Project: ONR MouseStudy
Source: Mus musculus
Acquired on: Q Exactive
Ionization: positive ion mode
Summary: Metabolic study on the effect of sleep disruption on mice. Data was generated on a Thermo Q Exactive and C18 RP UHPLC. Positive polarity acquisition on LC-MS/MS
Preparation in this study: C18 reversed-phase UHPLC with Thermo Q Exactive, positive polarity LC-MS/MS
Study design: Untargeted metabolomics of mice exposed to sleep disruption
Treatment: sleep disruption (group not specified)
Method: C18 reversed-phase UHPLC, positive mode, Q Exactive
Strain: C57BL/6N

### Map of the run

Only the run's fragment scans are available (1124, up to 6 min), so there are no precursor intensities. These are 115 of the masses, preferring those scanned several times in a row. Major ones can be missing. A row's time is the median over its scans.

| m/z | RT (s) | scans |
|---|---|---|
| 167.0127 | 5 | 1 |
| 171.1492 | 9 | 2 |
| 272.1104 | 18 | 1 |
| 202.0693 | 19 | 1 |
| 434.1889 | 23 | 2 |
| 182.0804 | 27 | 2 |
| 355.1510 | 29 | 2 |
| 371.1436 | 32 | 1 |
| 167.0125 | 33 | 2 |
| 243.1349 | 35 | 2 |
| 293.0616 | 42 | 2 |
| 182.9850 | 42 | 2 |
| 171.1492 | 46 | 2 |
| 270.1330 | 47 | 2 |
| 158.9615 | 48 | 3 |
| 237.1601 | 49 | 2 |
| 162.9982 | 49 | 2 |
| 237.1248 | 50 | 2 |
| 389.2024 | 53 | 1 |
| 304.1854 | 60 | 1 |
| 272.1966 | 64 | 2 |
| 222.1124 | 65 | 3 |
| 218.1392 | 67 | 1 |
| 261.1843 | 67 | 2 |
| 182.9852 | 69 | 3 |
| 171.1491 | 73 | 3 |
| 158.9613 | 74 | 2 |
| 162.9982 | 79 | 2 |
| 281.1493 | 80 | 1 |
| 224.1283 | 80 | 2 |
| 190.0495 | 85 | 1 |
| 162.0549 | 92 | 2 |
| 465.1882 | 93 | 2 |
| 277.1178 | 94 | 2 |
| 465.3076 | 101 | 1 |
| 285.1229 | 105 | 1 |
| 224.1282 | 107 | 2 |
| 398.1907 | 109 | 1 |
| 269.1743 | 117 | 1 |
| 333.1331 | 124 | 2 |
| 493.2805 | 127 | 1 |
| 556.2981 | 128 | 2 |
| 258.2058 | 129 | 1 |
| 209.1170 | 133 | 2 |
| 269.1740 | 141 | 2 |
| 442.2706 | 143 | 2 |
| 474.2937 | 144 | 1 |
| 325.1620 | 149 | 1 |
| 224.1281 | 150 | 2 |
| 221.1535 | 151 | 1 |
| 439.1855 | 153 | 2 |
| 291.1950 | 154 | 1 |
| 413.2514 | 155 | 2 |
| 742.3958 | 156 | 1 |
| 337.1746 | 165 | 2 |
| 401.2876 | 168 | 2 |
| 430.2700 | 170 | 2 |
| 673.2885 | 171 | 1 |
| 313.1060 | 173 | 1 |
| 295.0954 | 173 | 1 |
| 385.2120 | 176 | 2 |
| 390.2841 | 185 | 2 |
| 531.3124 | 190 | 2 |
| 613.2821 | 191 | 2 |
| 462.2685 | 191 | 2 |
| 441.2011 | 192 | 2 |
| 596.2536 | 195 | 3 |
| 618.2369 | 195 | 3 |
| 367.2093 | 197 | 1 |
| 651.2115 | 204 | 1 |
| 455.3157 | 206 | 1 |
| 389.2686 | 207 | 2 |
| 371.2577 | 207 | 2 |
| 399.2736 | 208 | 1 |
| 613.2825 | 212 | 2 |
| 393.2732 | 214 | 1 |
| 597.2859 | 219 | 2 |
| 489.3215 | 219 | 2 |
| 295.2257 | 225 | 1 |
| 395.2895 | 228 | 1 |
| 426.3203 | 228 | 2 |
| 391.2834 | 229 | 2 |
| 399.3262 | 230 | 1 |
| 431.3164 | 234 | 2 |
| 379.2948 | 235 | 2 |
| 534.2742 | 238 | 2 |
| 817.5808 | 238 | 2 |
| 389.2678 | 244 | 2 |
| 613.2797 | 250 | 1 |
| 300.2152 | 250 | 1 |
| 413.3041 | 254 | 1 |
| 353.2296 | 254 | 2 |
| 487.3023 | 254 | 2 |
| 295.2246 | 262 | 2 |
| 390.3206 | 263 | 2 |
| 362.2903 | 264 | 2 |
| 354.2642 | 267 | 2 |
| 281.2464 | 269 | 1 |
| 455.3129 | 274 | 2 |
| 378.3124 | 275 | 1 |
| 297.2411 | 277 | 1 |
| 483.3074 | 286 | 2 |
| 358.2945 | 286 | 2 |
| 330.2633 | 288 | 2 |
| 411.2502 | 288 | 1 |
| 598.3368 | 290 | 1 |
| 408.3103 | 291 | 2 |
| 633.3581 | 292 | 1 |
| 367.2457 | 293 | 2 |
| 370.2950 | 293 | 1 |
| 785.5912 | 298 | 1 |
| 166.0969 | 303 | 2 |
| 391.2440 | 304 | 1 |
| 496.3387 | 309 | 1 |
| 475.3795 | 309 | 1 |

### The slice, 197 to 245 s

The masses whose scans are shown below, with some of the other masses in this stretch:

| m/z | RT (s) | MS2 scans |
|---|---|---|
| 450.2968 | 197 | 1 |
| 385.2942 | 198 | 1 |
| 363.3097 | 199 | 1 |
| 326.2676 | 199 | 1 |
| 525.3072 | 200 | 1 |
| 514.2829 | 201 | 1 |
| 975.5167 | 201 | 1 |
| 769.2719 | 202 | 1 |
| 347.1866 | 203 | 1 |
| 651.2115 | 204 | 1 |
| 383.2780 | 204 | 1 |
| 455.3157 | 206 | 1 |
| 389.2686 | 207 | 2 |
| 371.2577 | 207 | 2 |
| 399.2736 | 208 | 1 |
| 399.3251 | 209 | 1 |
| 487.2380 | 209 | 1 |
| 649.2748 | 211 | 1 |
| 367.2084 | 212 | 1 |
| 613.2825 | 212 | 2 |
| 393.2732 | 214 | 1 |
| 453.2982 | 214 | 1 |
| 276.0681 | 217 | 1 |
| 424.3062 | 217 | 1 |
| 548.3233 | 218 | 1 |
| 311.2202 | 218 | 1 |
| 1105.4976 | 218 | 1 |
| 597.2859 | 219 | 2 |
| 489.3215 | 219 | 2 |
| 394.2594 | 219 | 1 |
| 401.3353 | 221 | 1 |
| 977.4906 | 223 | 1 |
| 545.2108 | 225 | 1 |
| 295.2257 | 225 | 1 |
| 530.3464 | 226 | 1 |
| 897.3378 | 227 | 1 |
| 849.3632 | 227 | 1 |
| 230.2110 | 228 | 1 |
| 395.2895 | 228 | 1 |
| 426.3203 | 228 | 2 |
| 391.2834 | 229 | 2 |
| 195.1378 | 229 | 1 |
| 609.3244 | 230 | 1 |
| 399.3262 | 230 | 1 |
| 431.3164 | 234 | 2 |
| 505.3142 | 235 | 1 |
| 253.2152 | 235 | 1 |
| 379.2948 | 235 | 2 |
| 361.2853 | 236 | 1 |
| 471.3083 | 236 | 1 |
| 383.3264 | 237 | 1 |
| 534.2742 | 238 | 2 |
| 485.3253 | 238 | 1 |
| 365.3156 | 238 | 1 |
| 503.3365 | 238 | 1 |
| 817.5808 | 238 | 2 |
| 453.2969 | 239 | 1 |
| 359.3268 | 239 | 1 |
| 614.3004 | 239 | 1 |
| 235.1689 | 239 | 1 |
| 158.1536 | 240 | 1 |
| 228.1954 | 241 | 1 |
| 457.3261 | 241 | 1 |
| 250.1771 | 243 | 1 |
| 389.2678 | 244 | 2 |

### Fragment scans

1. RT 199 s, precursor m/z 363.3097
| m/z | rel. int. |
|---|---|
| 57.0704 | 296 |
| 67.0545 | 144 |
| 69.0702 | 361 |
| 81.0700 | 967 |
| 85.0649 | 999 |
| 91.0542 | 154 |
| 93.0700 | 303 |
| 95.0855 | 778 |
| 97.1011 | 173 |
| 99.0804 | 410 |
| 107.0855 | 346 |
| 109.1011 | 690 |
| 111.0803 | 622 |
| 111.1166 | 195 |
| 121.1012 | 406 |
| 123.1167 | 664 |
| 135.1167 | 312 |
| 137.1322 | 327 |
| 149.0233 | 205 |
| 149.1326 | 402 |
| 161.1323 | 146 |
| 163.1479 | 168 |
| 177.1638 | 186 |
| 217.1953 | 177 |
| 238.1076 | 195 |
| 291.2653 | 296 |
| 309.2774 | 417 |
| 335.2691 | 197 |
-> C20H43O5+; most likely C20H42O5 as [M+H]+. No structure assigned. Estimated probability 0.92.
Annotated peaks:
  57.0704: C4H9+
  67.0545: C5H7+
  69.0702: C5H9+
  81.0700: C6H9+
  85.0649: C5H9O+
  91.0542: C7H7+
  93.0700: C7H9+
  95.0855: C7H11+
  97.1011: C7H13+
  99.0804: C6H11O+
  107.0855: C8H11+
  109.1011: C8H13+
  111.0803: C7H11O+
  111.1166: C8H15+
  121.1012: C9H13+
  123.1167: C9H15+
  135.1167: C10H15+
  137.1322: C10H17+
  149.1326: C11H17+
  161.1323: C12H17+
  163.1479: C12H19+
  177.1638: C13H21+
  309.2774: C20H37O2+ (3 H2O lost)

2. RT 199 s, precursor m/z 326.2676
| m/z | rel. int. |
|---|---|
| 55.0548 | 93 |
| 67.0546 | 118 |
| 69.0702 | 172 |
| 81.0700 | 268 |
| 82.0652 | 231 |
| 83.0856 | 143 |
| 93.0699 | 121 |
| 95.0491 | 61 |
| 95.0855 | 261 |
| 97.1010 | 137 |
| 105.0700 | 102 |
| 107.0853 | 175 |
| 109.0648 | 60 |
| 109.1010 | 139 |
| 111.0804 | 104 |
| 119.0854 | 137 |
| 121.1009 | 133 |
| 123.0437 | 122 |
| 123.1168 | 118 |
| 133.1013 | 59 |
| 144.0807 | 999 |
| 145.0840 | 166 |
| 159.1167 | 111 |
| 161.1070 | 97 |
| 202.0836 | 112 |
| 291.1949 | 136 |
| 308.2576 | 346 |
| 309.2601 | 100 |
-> Ion formula C19H36NO3+; adduct and structure open. Estimated probability 0.99.
Annotated peaks:
  55.0548: C4H7+
  67.0546: C5H7+
  69.0702: C5H9+
  81.0700: C6H9+
  82.0652: C5H8N+
  83.0856: C6H11+
  93.0699: C7H9+
  95.0491: C6H7O+
  95.0855: C7H11+
  97.1010: C7H13+
  105.0700: C8H9+
  107.0853: C8H11+
  109.0648: C7H9O+
  109.1010: C8H13+
  111.0804: C7H11O+
  119.0854: C9H11+
  121.1009: C9H13+
  123.0437: C7H7O2+
  123.1168: C9H15+
  133.1013: C10H13+
  144.0807: C10H10N+
  159.1167: C12H15+
  308.2576: C19H34NO2+ (H2O lost)

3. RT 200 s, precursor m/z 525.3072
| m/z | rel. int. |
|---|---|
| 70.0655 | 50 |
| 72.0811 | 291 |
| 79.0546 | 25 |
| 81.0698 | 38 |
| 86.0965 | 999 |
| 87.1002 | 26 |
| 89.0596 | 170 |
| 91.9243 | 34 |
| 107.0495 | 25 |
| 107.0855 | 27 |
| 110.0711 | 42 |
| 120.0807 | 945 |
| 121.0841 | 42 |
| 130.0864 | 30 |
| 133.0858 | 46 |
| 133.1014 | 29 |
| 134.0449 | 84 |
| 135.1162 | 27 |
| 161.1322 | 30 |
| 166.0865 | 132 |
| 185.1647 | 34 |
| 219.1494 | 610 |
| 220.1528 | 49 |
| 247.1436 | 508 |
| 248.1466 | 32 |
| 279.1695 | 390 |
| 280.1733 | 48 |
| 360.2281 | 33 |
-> C29H41N4O5+; most likely C29H40N4O5 as [M+H]+. No structure assigned. Estimated probability 0.96.
Candidates for C29H40N4O5 [M+H]+, with the chance of each:
  CC(C)CC(NC(=O)C(NC(=O)C(N)Cc1ccccc1)C(C)C)C(=O)NC(Cc1ccccc1)C(=O)O (in silico) (0.18)
  CCC(C)C(NC(=O)C(NC(=O)C(N)Cc1ccccc1)C(C)C)C(=O)NC(Cc1ccccc1)C(=O)O (in silico) (0.05)
  not listed (0.77)
Annotated peaks:
  70.0655: C4H8N+
  72.0811: C4H10N+
  86.0965: C5H12N+
  110.0711: C5H8N3+
  120.0807: C8H10N+
  134.0449: C4H8NO4+
  166.0865: C9H12NO2+
  219.1494: C13H19N2O+
  247.1436: C14H19N2O2+
  279.1695: C15H23N2O3+

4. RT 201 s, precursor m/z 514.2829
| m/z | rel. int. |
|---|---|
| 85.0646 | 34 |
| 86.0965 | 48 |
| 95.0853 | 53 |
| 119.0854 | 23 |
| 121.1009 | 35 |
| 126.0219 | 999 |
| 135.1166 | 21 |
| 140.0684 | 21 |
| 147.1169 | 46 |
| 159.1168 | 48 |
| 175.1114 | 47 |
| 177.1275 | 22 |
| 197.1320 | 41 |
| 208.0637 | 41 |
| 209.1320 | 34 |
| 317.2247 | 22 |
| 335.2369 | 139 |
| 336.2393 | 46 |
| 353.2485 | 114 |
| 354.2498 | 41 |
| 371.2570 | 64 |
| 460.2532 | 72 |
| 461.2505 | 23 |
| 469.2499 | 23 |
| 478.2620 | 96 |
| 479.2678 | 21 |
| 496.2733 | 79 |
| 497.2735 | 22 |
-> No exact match. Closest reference: taurohyocholic acid, CC(CCC(=O)NCCS(=O)(=O)O)C1CCC2C3C(O)C(O)C4CC(O)CCC4(C)C3CCC12C ([M+H-H2O]+ 498.2884), shifted by +15.9949 (+O). Ion formula C26H44NO7S+. The formula is firmer than the structure.
Annotated peaks:
  85.0646: C5H9O+
  95.0853: C7H11+
  119.0854: C9H11+
  121.1009: C9H13+
  126.0219: C2H8NO3S+
  135.1166: C10H15+
  147.1169: C11H15+
  159.1168: C12H15+
  175.1114: C12H15O+
  177.1275: C12H17O+
  197.1320: C15H17+
  208.0637: C7H14NO4S+
  335.2369: C24H31O+
  371.2570: C24H35O3+
  478.2620: C26H40NO5S+ (2 H2O lost)
  496.2733: C26H42NO6S+ (H2O lost)

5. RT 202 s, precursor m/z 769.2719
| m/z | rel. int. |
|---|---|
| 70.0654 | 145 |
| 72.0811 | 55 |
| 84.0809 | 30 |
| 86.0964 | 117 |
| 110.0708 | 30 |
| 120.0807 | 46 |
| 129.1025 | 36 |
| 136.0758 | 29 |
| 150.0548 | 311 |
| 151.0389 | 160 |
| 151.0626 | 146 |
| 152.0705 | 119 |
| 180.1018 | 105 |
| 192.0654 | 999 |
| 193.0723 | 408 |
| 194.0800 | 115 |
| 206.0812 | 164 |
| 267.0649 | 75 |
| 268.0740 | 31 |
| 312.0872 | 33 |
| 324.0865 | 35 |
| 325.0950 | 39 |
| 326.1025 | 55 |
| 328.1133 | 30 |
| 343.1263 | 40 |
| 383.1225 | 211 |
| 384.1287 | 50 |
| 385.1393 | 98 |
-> Low-mass fragments fit 86.0964 C5H12N+, 72.0811 C4H10N+, 70.0654 C4H8N+.

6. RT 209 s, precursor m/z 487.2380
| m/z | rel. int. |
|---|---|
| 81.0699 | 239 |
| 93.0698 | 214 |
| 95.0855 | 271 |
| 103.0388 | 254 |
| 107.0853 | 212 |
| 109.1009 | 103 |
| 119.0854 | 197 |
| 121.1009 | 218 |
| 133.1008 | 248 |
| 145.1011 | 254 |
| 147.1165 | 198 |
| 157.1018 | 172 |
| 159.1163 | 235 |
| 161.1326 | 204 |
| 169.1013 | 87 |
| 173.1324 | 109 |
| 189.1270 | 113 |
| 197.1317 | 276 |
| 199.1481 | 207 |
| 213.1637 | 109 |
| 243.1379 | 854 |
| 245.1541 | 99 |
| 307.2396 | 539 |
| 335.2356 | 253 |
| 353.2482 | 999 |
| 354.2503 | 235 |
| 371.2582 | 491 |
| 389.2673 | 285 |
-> C24H39O8S+; most likely C24H38O8S as [M+H]+. No structure assigned. Estimated probability 0.92. Class: Steroids and steroid derivatives.
Annotated peaks:
  81.0699: C6H9+
  93.0698: C7H9+
  95.0855: C7H11+
  103.0388: C4H7O3+
  107.0853: C8H11+
  109.1009: C8H13+
  119.0854: C9H11+
  121.1009: C9H13+
  133.1008: C10H13+
  145.1011: C11H13+
  147.1165: C11H15+
  157.1018: C12H13+
  159.1163: C12H15+
  161.1326: C12H17+
  169.1013: C13H13+
  173.1324: C13H17+
  189.1270: C13H17O+
  197.1317: C15H17+
  199.1481: C15H19+
  213.1637: C16H21+
  243.1379: C16H19O2+
  245.1541: C16H21O2+
  307.2396: C23H31+
  353.2482: C21H37O2S+
  371.2582: C21H39O3S+
  389.2673: C24H37O4+ (H2O4S lost)

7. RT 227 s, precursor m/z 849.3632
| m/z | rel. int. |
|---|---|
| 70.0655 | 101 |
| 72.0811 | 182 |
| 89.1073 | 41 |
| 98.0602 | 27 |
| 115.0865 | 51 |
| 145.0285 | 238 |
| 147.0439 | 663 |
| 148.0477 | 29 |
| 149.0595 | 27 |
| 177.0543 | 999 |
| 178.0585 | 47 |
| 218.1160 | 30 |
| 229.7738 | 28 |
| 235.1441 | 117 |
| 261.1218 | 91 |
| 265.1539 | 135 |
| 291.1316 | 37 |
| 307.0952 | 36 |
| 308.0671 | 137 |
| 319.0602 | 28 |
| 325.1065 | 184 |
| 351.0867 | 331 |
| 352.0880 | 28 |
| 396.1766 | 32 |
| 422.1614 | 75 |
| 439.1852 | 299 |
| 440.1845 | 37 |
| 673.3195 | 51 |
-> Best ion formula, uncertain: C47H53N4O11+. Estimated probability 0.77.
Annotated peaks:
  70.0655: C4H8N+
  72.0811: C4H10N+
  89.1073: C4H13N2+
  115.0865: C5H11N2O+
  145.0285: C9H5O2+
  147.0439: C9H7O2+
  177.0543: C10H9O3+
  235.1441: C13H19N2O2+
  261.1218: C14H17N2O3+
  265.1539: C14H21N2O3+
  308.0671: C16H10N3O4+

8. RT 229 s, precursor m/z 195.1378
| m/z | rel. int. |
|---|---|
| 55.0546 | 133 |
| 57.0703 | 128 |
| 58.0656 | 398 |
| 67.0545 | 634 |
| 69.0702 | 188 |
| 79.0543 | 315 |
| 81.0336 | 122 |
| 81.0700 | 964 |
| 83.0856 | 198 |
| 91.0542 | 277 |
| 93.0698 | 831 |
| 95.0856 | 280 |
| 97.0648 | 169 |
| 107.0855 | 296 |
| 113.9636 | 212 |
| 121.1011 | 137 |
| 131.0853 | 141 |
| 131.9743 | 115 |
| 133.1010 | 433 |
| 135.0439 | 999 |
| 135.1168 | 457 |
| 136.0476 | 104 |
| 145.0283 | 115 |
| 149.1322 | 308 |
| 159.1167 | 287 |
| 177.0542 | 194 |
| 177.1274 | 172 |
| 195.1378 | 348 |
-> Ion formula C12H19O2+; adduct and structure open. Estimated probability 1.00.
Annotated peaks:
  55.0546: C4H7+
  57.0703: C4H9+
  67.0545: C5H7+
  69.0702: C5H9+
  79.0543: C6H7+
  81.0336: C5H5O+
  81.0700: C6H9+
  83.0856: C6H11+
  91.0542: C7H7+
  93.0698: C7H9+
  95.0856: C7H11+
  97.0648: C6H9O+ (C6H10O lost)
  107.0855: C8H11+ (C4H8O2 lost)
  121.1011: C9H13+ (C3H6O2 lost)
  131.0853: C10H11+
  133.1010: C10H13+ (C2H6O2 lost)
  135.1168: C10H15+ (C2H4O2 lost)
  149.1322: C11H17+ (CH2O2 lost)
  159.1167: C12H15+ (2 H2O lost)
  177.1274: C12H17O+ (H2O lost)
  195.1378: C12H19O2+ precursor

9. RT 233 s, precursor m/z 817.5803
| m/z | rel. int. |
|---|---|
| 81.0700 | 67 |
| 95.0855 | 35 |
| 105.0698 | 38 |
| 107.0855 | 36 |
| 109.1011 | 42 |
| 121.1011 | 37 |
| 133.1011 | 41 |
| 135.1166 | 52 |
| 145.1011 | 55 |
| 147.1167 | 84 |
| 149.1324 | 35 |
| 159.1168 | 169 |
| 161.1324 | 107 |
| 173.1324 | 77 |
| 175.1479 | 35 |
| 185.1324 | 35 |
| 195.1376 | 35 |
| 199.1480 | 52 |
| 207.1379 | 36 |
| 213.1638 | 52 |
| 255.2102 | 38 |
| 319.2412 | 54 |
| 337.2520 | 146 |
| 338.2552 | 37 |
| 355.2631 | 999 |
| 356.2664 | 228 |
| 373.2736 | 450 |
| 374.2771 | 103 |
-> Ion formula C48H81O10+; adduct and structure open. Estimated probability 1.00. Class: Steroids and steroid derivatives.
Annotated peaks:
  81.0700: C6H9+
  109.1011: C8H13+
  133.1011: C10H13+
  135.1166: C10H15+
  145.1011: C11H13+
  147.1167: C11H15+
  159.1168: C12H15+
  161.1324: C12H17+
  173.1324: C13H17+
  199.1480: C15H19+
  213.1638: C16H21+
  319.2412: C24H31+
  337.2520: C24H33O+
  355.2631: C24H35O2+
  373.2736: C24H37O3+

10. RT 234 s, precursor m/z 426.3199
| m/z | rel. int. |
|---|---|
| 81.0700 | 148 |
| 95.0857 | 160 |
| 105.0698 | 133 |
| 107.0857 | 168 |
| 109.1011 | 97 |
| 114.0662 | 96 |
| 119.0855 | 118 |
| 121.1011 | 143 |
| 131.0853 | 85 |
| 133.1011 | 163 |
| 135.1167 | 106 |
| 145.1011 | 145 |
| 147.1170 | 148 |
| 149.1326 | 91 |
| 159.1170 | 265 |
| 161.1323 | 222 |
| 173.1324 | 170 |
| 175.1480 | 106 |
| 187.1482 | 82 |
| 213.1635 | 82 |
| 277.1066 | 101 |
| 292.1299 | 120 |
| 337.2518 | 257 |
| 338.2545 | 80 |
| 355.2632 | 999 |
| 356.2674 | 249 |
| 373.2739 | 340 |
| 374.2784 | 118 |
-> Ion formula C24H44NO5+; adduct and structure open. Estimated probability 1.00. Class: Steroids and steroid derivatives.
Annotated peaks:
  81.0700: C6H9+
  95.0857: C7H11+
  105.0698: C8H9+
  107.0857: C8H11+
  109.1011: C8H13+
  119.0855: C9H11+
  121.1011: C9H13+
  131.0853: C10H11+
  133.1011: C10H13+
  135.1167: C10H15+
  145.1011: C11H13+
  147.1170: C11H15+
  149.1326: C11H17+
  159.1170: C12H15+
  161.1323: C12H17+
  173.1324: C13H17+
  175.1480: C13H19+
  187.1482: C14H19+
  213.1635: C16H21+
  337.2518: C24H33O+
  355.2632: C24H35O2+
  373.2739: C24H37O3+ (2 H2O + NH3 lost)

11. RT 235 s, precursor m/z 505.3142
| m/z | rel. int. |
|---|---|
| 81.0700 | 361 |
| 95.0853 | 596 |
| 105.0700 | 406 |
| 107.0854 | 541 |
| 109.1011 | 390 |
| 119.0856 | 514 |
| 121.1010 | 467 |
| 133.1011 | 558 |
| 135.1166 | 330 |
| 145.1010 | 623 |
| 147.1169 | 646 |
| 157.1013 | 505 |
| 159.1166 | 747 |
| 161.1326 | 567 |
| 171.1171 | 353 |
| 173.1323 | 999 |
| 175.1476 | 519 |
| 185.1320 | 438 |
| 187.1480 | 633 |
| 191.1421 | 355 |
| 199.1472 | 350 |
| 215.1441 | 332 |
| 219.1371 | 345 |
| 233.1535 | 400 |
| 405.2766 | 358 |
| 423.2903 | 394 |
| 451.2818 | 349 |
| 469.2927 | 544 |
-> C29H45O7+; most likely C29H44O7 as [M+H]+. No structure assigned. Estimated probability 0.86.
Annotated peaks:
  81.0700: C6H9+
  95.0853: C7H11+
  105.0700: C8H9+
  107.0854: C8H11+
  109.1011: C8H13+
  119.0856: C9H11+
  121.1010: C9H13+
  133.1011: C10H13+
  135.1166: C10H15+
  145.1010: C11H13+
  147.1169: C11H15+
  157.1013: C12H13+
  159.1166: C12H15+
  161.1326: C12H17+
  171.1171: C13H15+
  173.1323: C13H17+
  175.1476: C13H19+
  185.1320: C14H17+
  187.1480: C14H19+
  191.1421: C13H19O+
  199.1472: C15H19+
  215.1441: C15H19O+
  219.1371: C14H19O2+
  233.1535: C15H21O2+
  405.2766: C28H37O2+
  423.2903: C28H39O3+
  451.2818: C29H39O4+ (3 H2O lost)
  469.2927: C29H41O5+ (2 H2O lost)

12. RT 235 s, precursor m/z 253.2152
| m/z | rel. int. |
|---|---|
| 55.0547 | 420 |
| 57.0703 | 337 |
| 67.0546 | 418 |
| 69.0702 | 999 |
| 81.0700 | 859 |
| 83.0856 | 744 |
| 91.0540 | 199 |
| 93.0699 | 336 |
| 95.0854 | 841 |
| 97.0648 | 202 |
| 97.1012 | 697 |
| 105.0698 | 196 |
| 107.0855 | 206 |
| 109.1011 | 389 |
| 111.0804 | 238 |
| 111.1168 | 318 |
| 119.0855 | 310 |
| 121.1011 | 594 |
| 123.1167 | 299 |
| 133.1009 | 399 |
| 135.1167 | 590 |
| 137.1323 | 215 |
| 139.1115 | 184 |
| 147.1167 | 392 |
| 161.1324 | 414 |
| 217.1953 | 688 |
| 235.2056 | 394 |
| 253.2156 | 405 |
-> Ion formula C16H29O2+; adduct and structure open. Estimated probability 1.00. Class: Fatty Acyls.
Annotated peaks:
  55.0547: C4H7+
  57.0703: C4H9+
  67.0546: C5H7+
  69.0702: C5H9+
  81.0700: C6H9+
  83.0856: C6H11+
  91.0540: C7H7+
  93.0699: C7H9+
  95.0854: C7H11+
  97.0648: C6H9O+
  97.1012: C7H13+
  105.0698: C8H9+
  107.0855: C8H11+
  109.1011: C8H13+
  111.0804: C7H11O+
  111.1168: C8H15+
  119.0855: C9H11+
  121.1011: C9H13+
  123.1167: C9H15+
  133.1009: C10H13+
  135.1167: C10H15+
  137.1323: C10H17+
  139.1115: C9H15O+
  217.1953: C16H25+ (2 H2O lost)
  235.2056: C16H27O+ (H2O lost)
  253.2156: C16H29O2+ precursor

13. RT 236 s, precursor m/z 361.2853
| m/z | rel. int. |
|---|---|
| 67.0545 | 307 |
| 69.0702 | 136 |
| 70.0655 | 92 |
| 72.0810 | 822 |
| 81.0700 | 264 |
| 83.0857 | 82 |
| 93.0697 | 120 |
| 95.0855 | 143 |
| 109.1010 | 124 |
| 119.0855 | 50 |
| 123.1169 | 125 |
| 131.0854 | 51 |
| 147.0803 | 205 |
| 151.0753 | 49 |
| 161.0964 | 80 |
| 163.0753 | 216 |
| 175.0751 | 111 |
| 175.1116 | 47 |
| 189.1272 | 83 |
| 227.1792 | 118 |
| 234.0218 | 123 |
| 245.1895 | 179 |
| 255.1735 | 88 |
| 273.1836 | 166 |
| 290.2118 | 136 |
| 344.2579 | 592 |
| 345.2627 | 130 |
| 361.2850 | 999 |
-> Best ion formula, uncertain: C22H37N2O2+. Estimated probability 0.79.
Annotated peaks:
  67.0545: C5H7+
  69.0702: C5H9+
  70.0655: C4H8N+
  72.0810: C4H10N+
  81.0700: C6H9+
  83.0857: C6H11+
  93.0697: C7H9+
  95.0855: C7H11+
  109.1010: C8H13+
  119.0855: C9H11+
  123.1169: C9H15+
  131.0854: C10H11+
  147.0803: C10H11O+
  151.0753: C9H11O2+
  161.0964: C11H13O+
  163.0753: C10H11O2+
  175.0751: C11H11O2+
  175.1116: C12H15O+
  189.1272: C13H17O+
  227.1792: C17H23+
  245.1895: C17H25O+
  273.1836: C18H25O2+ (C4H12N2 lost)
  290.2118: C18H28NO2+ (C4H9N lost)
  344.2579: C22H34NO2+ (NH3 lost)
  361.2850: C22H37N2O2+ precursor

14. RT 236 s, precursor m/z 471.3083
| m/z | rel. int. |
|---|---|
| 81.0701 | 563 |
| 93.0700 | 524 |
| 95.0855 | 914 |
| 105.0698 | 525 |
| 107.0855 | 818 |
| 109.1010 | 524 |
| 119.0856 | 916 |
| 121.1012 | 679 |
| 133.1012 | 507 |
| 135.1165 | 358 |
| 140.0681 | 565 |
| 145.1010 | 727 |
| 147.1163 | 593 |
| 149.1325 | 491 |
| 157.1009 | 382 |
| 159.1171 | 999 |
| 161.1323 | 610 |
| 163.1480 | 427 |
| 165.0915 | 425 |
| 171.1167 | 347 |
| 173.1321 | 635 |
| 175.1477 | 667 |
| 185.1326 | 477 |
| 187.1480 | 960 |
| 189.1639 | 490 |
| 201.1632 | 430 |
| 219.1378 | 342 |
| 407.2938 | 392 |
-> C29H43O5+; most likely C29H42O5 as [M+H]+. No structure assigned. Estimated probability 0.83.
Annotated peaks:
  81.0701: C6H9+
  93.0700: C7H9+
  95.0855: C7H11+
  105.0698: C8H9+
  107.0855: C8H11+
  109.1010: C8H13+
  119.0856: C9H11+
  121.1012: C9H13+
  133.1012: C10H13+
  135.1165: C10H15+
  145.1010: C11H13+
  147.1163: C11H15+
  149.1325: C11H17+
  157.1009: C12H13+
  159.1171: C12H15+
  161.1323: C12H17+
  163.1480: C12H19+
  165.0915: C10H13O2+
  171.1167: C13H15+
  173.1321: C13H17+
  175.1477: C13H19+
  185.1326: C14H17+
  187.1480: C14H19+
  189.1639: C14H21+
  201.1632: C15H21+
  219.1378: C14H19O2+
  407.2938: C28H39O2+ (CH2O2 + H2O lost)

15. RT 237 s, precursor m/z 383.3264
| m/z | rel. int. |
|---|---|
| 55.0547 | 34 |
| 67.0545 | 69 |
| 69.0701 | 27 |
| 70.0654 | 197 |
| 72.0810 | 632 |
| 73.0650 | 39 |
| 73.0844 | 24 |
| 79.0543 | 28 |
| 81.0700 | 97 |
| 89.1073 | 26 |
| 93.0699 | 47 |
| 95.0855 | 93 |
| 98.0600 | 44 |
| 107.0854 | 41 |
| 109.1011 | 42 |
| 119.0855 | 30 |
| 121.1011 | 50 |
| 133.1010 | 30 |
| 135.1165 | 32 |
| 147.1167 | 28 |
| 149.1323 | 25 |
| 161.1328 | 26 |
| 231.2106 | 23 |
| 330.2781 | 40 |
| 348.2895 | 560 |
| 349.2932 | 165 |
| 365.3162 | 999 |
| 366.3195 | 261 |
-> C22H43N2O3+; most likely C22H42N2O3 as [M+H]+. No structure assigned. Estimated probability 0.97.
Annotated peaks:
  67.0545: C5H7+
  70.0654: C4H8N+
  72.0810: C4H10N+
  81.0700: C6H9+
  93.0699: C7H9+
  95.0855: C7H11+
  98.0600: C5H8NO+
  107.0854: C8H11+
  109.1011: C8H13+
  121.1011: C9H13+
  330.2781: C22H36NO+ (2 H2O + NH3 lost)
  348.2895: C22H38NO2+ (H2O + NH3 lost)
  365.3162: C22H41N2O2+ (H2O lost)

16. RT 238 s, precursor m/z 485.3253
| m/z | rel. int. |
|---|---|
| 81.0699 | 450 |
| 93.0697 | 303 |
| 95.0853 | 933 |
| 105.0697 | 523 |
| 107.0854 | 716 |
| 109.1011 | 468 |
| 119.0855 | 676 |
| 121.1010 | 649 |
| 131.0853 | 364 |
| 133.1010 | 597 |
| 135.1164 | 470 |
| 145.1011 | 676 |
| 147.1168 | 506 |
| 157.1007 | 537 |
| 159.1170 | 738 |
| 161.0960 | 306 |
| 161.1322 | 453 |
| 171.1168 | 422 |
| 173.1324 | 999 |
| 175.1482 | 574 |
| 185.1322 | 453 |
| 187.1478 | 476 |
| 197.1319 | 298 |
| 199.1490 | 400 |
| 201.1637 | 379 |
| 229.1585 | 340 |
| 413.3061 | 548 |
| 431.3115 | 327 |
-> Ion formula C30H45O5+; adduct and structure open. Estimated probability 1.00. Class: Prenol lipids.
Annotated peaks:
  81.0699: C6H9+
  93.0697: C7H9+
  95.0853: C7H11+
  105.0697: C8H9+
  107.0854: C8H11+
  109.1011: C8H13+
  119.0855: C9H11+
  121.1010: C9H13+
  131.0853: C10H11+
  133.1010: C10H13+
  135.1164: C10H15+
  145.1011: C11H13+
  147.1168: C11H15+
  157.1007: C12H13+
  159.1170: C12H15+
  161.0960: C11H13O+
  161.1322: C12H17+
  171.1168: C13H15+
  173.1324: C13H17+
  175.1482: C13H19+
  185.1322: C14H17+
  187.1478: C14H19+
  197.1319: C15H17+
  199.1490: C15H19+
  201.1637: C15H21+
  229.1585: C16H21O+
  413.3061: C27H41O3+ (C3H4O2 lost)

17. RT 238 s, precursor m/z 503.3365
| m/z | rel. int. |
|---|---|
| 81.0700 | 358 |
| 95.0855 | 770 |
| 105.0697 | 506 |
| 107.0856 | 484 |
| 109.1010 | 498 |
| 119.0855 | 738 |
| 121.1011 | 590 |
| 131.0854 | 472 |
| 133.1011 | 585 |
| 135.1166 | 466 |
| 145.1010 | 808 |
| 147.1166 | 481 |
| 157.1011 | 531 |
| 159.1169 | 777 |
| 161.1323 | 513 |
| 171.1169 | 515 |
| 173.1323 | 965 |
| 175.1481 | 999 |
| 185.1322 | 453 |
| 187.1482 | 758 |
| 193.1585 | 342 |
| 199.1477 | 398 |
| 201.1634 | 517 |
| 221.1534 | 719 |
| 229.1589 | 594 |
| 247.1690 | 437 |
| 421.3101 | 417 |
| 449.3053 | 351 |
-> Level 3: C30H46O6 | [M+H]+ | ilexgeninA or isomer | CC1CCC2(C(=O)O)CCC3(C)C(=CCC4C5(C)CCC(O)C(C)(C(=O)O)C5CCC43C)C2C1(C)O. Belongs to Prenol lipids.
Annotated peaks:
  81.0700: C6H9+
  95.0855: C7H11+
  105.0697: C8H9+
  107.0856: C8H11+
  109.1010: C8H13+
  119.0855: C9H11+
  121.1011: C9H13+
  131.0854: C10H11+
  133.1011: C10H13+
  135.1166: C10H15+
  145.1010: C11H13+
  147.1166: C11H15+
  157.1011: C12H13+
  159.1169: C12H15+
  161.1323: C12H17+
  171.1169: C13H15+
  173.1323: C13H17+
  175.1481: C13H19+
  185.1322: C14H17+
  187.1482: C14H19+
  193.1585: C13H21O+
  199.1477: C15H19+
  201.1634: C15H21+
  221.1534: C14H21O2+
  247.1690: C16H23O2+
  421.3101: C29H41O2+

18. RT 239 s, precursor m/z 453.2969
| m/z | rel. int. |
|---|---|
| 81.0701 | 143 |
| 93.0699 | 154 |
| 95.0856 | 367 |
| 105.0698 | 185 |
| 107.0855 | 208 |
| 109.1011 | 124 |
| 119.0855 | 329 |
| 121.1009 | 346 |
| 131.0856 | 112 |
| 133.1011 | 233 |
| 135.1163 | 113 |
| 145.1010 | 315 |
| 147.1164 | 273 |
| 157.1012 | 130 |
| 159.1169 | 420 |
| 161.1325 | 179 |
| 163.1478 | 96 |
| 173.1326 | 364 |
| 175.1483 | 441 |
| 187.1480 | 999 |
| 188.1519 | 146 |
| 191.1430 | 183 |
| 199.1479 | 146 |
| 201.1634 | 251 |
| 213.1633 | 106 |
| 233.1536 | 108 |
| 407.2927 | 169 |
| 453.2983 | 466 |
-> Appears at about the same time as scan 14, and together they fit one molecule, C29H42O5, as [M+H]+ there and [M+H-H2O]+ here. So this ion is probably C29H41O4+.
Annotated peaks:
  81.0701: C6H9+
  93.0699: C7H9+
  95.0856: C7H11+
  105.0698: C8H9+
  107.0855: C8H11+
  109.1011: C8H13+
  119.0855: C9H11+
  121.1009: C9H13+
  131.0856: C10H11+
  133.1011: C10H13+
  135.1163: C10H15+
  145.1010: C11H13+
  147.1164: C11H15+
  157.1012: C12H13+
  159.1169: C12H15+
  161.1325: C12H17+
  163.1478: C12H19+
  173.1326: C13H17+
  175.1483: C13H19+
  187.1480: C14H19+
  199.1479: C15H19+
  407.2927: C28H39O2+ (CH2O2 lost)
  453.2983: C29H41O4+ precursor

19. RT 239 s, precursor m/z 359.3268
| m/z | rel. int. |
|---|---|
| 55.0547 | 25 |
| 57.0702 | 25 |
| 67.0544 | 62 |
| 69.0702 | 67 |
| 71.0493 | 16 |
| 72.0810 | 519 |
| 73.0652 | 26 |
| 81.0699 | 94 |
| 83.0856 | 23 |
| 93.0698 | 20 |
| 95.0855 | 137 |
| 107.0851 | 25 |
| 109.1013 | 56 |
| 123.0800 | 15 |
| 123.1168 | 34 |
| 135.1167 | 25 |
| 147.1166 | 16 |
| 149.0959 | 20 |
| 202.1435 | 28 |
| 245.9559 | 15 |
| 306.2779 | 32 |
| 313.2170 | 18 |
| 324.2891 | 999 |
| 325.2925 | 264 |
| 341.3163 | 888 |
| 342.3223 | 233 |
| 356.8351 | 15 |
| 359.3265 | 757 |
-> C20H43N2O3+; most likely C20H42N2O3 as [M+H]+. No structure assigned. Estimated probability 1.00.
Candidates for C20H42N2O3 [M+H]+, with the chance of each:
  NCCCCNC(=O)CCCCCCCCC(O)CCCCCCO (in silico) (0.09)
  NCCCCNC(=O)CCCCCCCC(O)CCCCCCCO (in silico) (0.07)
  not listed (0.84)
Annotated peaks:
  67.0544: C5H7+
  69.0702: C5H9+
  72.0810: C4H10N+
  81.0699: C6H9+
  95.0855: C7H11+
  109.1013: C8H13+
  324.2891: C20H38NO2+ (H2O + NH3 lost)
  341.3163: C20H41N2O2+ (H2O lost)
  359.3265: C20H43N2O3+ precursor

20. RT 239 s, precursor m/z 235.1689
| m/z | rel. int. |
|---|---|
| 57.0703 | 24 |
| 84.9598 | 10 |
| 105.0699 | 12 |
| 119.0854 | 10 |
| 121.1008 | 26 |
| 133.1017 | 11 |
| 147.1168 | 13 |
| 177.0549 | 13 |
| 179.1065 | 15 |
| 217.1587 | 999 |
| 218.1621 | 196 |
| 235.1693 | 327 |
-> Ion formula C15H23O2+; adduct and structure open. Estimated probability 1.00.
Annotated peaks:
  217.1587: C15H21O+ (H2O lost)
  235.1693: C15H23O2+ precursor

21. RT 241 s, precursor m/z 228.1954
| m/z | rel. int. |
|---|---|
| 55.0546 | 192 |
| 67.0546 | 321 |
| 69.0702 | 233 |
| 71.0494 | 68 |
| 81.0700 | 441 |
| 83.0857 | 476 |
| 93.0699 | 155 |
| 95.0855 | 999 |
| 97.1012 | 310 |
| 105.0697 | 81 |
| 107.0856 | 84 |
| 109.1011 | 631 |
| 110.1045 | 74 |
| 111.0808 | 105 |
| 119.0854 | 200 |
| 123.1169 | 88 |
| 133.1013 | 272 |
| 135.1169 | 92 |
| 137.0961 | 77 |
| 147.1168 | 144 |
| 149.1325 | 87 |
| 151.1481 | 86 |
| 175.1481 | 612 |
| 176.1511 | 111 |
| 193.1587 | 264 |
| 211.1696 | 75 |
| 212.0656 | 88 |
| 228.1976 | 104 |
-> Ion formula C13H26NO2+; adduct and structure open. Estimated probability 1.00. Class: Fatty Acyls.
Annotated peaks:
  55.0546: C4H7+
  67.0546: C5H7+
  69.0702: C5H9+
  71.0494: C4H7O+
  81.0700: C6H9+
  83.0857: C6H11+
  93.0699: C7H9+
  95.0855: C7H11+
  97.1012: C7H13+
  105.0697: C8H9+
  107.0856: C8H11+
  109.1011: C8H13+
  111.0808: C7H11O+
  119.0854: C9H11+
  123.1169: C9H15+
  133.1013: C10H13+
  135.1169: C10H15+
  147.1168: C11H15+
  149.1325: C11H17+
  151.1481: C11H19+ (C2H7NO2 lost)
  175.1481: C13H19+ (2 H2O + NH3 lost)
  193.1587: C13H21O+ (H2O + NH3 lost)
  211.1696: C13H23O2+ (NH3 lost)
  228.1976: C13H26NO2+ precursor

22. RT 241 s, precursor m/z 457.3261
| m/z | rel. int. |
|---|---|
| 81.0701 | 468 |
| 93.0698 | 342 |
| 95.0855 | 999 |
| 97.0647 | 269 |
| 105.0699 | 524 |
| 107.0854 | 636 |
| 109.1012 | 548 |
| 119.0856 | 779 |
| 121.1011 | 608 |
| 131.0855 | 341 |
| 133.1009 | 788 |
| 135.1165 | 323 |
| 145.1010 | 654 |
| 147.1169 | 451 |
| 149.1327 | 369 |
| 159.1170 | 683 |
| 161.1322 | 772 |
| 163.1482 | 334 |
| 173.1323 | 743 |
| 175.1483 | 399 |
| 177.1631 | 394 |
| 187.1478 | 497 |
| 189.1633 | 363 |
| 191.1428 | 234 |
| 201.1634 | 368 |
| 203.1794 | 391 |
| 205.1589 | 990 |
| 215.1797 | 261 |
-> Ion formula C29H45O4+; adduct and structure open. Estimated probability 1.00.
Annotated peaks:
  81.0701: C6H9+
  93.0698: C7H9+
  95.0855: C7H11+
  97.0647: C6H9O+
  105.0699: C8H9+
  107.0854: C8H11+
  109.1012: C8H13+
  119.0856: C9H11+
  121.1011: C9H13+
  131.0855: C10H11+
  133.1009: C10H13+
  135.1165: C10H15+
  145.1010: C11H13+
  147.1169: C11H15+
  149.1327: C11H17+
  159.1170: C12H15+
  161.1322: C12H17+
  163.1482: C12H19+
  173.1323: C13H17+
  175.1483: C13H19+
  177.1631: C13H21+
  187.1478: C14H19+
  189.1633: C14H21+
  191.1428: C13H19O+
  201.1634: C15H21+
  203.1794: C15H23+
  205.1589: C14H21O+
  215.1797: C16H23+

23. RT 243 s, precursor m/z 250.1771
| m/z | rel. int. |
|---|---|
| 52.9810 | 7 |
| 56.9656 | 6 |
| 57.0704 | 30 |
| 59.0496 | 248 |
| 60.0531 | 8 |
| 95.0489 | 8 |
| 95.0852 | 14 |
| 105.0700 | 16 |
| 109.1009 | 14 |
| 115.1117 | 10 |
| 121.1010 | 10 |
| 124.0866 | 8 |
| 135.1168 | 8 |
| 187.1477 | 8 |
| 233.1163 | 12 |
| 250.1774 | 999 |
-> [M+Na]+ of C13H25NO2; a weak lead is 13-aminotridec-8-enoic acid, NCCCCC=CCCCCCCC(=O)O or something close to it. Estimated probability 0.62. Class: Fatty Acyls. This ion alone may not settle the call.
Annotated peaks:
  57.0704: C4H9+
  59.0496: C3H7O+
  95.0852: C7H11+
  105.0700: C8H9+
  109.1009: C8H13+
  115.1117: C7H15O+
  121.1010: C9H13+
  250.1774: C13H25NNaO2+ precursor

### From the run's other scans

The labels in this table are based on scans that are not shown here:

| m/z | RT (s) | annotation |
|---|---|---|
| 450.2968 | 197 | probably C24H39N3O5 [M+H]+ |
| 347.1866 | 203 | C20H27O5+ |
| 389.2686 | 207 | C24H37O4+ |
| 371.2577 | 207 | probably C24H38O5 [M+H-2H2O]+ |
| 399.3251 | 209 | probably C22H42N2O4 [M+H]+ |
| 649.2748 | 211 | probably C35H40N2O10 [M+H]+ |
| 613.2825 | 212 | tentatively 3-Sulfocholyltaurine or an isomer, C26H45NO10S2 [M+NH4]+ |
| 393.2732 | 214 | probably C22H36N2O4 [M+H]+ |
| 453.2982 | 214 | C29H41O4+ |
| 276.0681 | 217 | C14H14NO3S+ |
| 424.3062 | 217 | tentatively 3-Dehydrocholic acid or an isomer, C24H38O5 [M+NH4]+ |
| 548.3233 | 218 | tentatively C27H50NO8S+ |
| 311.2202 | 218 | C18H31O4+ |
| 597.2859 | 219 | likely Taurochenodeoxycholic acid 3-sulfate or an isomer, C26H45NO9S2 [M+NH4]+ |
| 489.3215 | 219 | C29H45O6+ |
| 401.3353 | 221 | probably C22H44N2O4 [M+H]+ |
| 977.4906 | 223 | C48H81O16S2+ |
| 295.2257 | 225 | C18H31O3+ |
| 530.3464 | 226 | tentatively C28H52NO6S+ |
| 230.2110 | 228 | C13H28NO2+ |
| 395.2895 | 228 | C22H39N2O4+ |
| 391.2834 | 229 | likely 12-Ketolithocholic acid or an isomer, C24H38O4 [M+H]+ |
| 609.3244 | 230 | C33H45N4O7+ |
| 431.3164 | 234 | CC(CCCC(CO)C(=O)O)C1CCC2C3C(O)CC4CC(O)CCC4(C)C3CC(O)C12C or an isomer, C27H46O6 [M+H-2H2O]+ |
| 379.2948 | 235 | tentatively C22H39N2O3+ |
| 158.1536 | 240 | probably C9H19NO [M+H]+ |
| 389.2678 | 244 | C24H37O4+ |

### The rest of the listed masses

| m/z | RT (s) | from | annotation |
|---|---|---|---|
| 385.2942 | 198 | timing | probably [M+Na]+ of the molecule that gives 363.3097 (C20H42O5) |
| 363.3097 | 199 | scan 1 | probably C20H42O5 [M+H]+ |
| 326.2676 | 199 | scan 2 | C19H36NO3+ |
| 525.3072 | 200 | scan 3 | probably C29H40N4O5 [M+H]+ |
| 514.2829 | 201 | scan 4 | C26H44NO7S+ |
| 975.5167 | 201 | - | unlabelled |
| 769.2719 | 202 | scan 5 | unlabelled |
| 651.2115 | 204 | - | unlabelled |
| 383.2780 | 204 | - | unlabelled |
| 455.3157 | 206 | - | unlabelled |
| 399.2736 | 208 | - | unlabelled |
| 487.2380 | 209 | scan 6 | probably C24H38O8S [M+H]+ |
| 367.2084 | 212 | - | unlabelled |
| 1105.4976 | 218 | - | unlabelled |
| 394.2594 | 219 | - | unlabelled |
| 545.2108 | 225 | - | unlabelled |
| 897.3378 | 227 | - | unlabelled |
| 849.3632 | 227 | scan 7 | tentatively C47H53N4O11+ |
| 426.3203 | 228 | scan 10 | C24H44NO5+ |
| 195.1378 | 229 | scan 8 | C12H19O2+ |
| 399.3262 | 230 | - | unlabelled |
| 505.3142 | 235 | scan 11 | probably C29H44O7 [M+H]+ |
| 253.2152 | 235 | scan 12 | C16H29O2+ |
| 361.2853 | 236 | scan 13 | tentatively C22H37N2O2+ |
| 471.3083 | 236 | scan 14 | probably C29H42O5 [M+H]+ |
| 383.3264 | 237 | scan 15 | probably C22H42N2O3 [M+H]+ |
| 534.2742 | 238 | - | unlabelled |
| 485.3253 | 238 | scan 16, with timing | probably [M+H-H2O]+ of the molecule that gives 503.3365 (tentatively ilexgeninA or an isomer) |
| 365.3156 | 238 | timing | probably [M+H-H2O]+ of the molecule that gives 383.3264 (C22H42N2O3) |
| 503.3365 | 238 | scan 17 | tentatively ilexgeninA or an isomer, C30H46O6 [M+H]+ |
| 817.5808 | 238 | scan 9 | C48H81O10+ |
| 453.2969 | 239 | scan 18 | probably C29H40O4 [M+H]+ |
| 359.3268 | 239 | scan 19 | probably C20H42N2O3 [M+H]+ |
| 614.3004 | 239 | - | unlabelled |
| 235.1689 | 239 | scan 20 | C15H23O2+ |
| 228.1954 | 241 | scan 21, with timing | probably [M+H]+ of the molecule that gives 250.1771 (tentatively 13-aminotridec-8-enoic acid or an isomer) |
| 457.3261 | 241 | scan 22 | C29H45O4+ |
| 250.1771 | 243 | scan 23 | tentatively 13-aminotridec-8-enoic acid or an isomer, C13H25NO2 [M+Na]+ |

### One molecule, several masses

- At 199 s, 2 masses probably come from one molecule, C20H42O5: 363.3097 [M+H]+ and 385.2942 [M+Na]+.
- At 237 s, 2 masses probably come from one molecule, C22H42N2O3: 383.3264 [M+H]+ and 365.3156 [M+H-H2O]+.
- At 238 s, 2 masses probably come from one molecule, tentatively ilexgeninA or an isomer (C30H46O6): 503.3365 [M+H]+ and 485.3253 [M+H-H2O]+.
- At 243 s, 2 masses probably come from one molecule, tentatively 13-aminotridec-8-enoic acid or an isomer (C13H25NO2): 250.1771 [M+Na]+ and 228.1954 [M+H]+.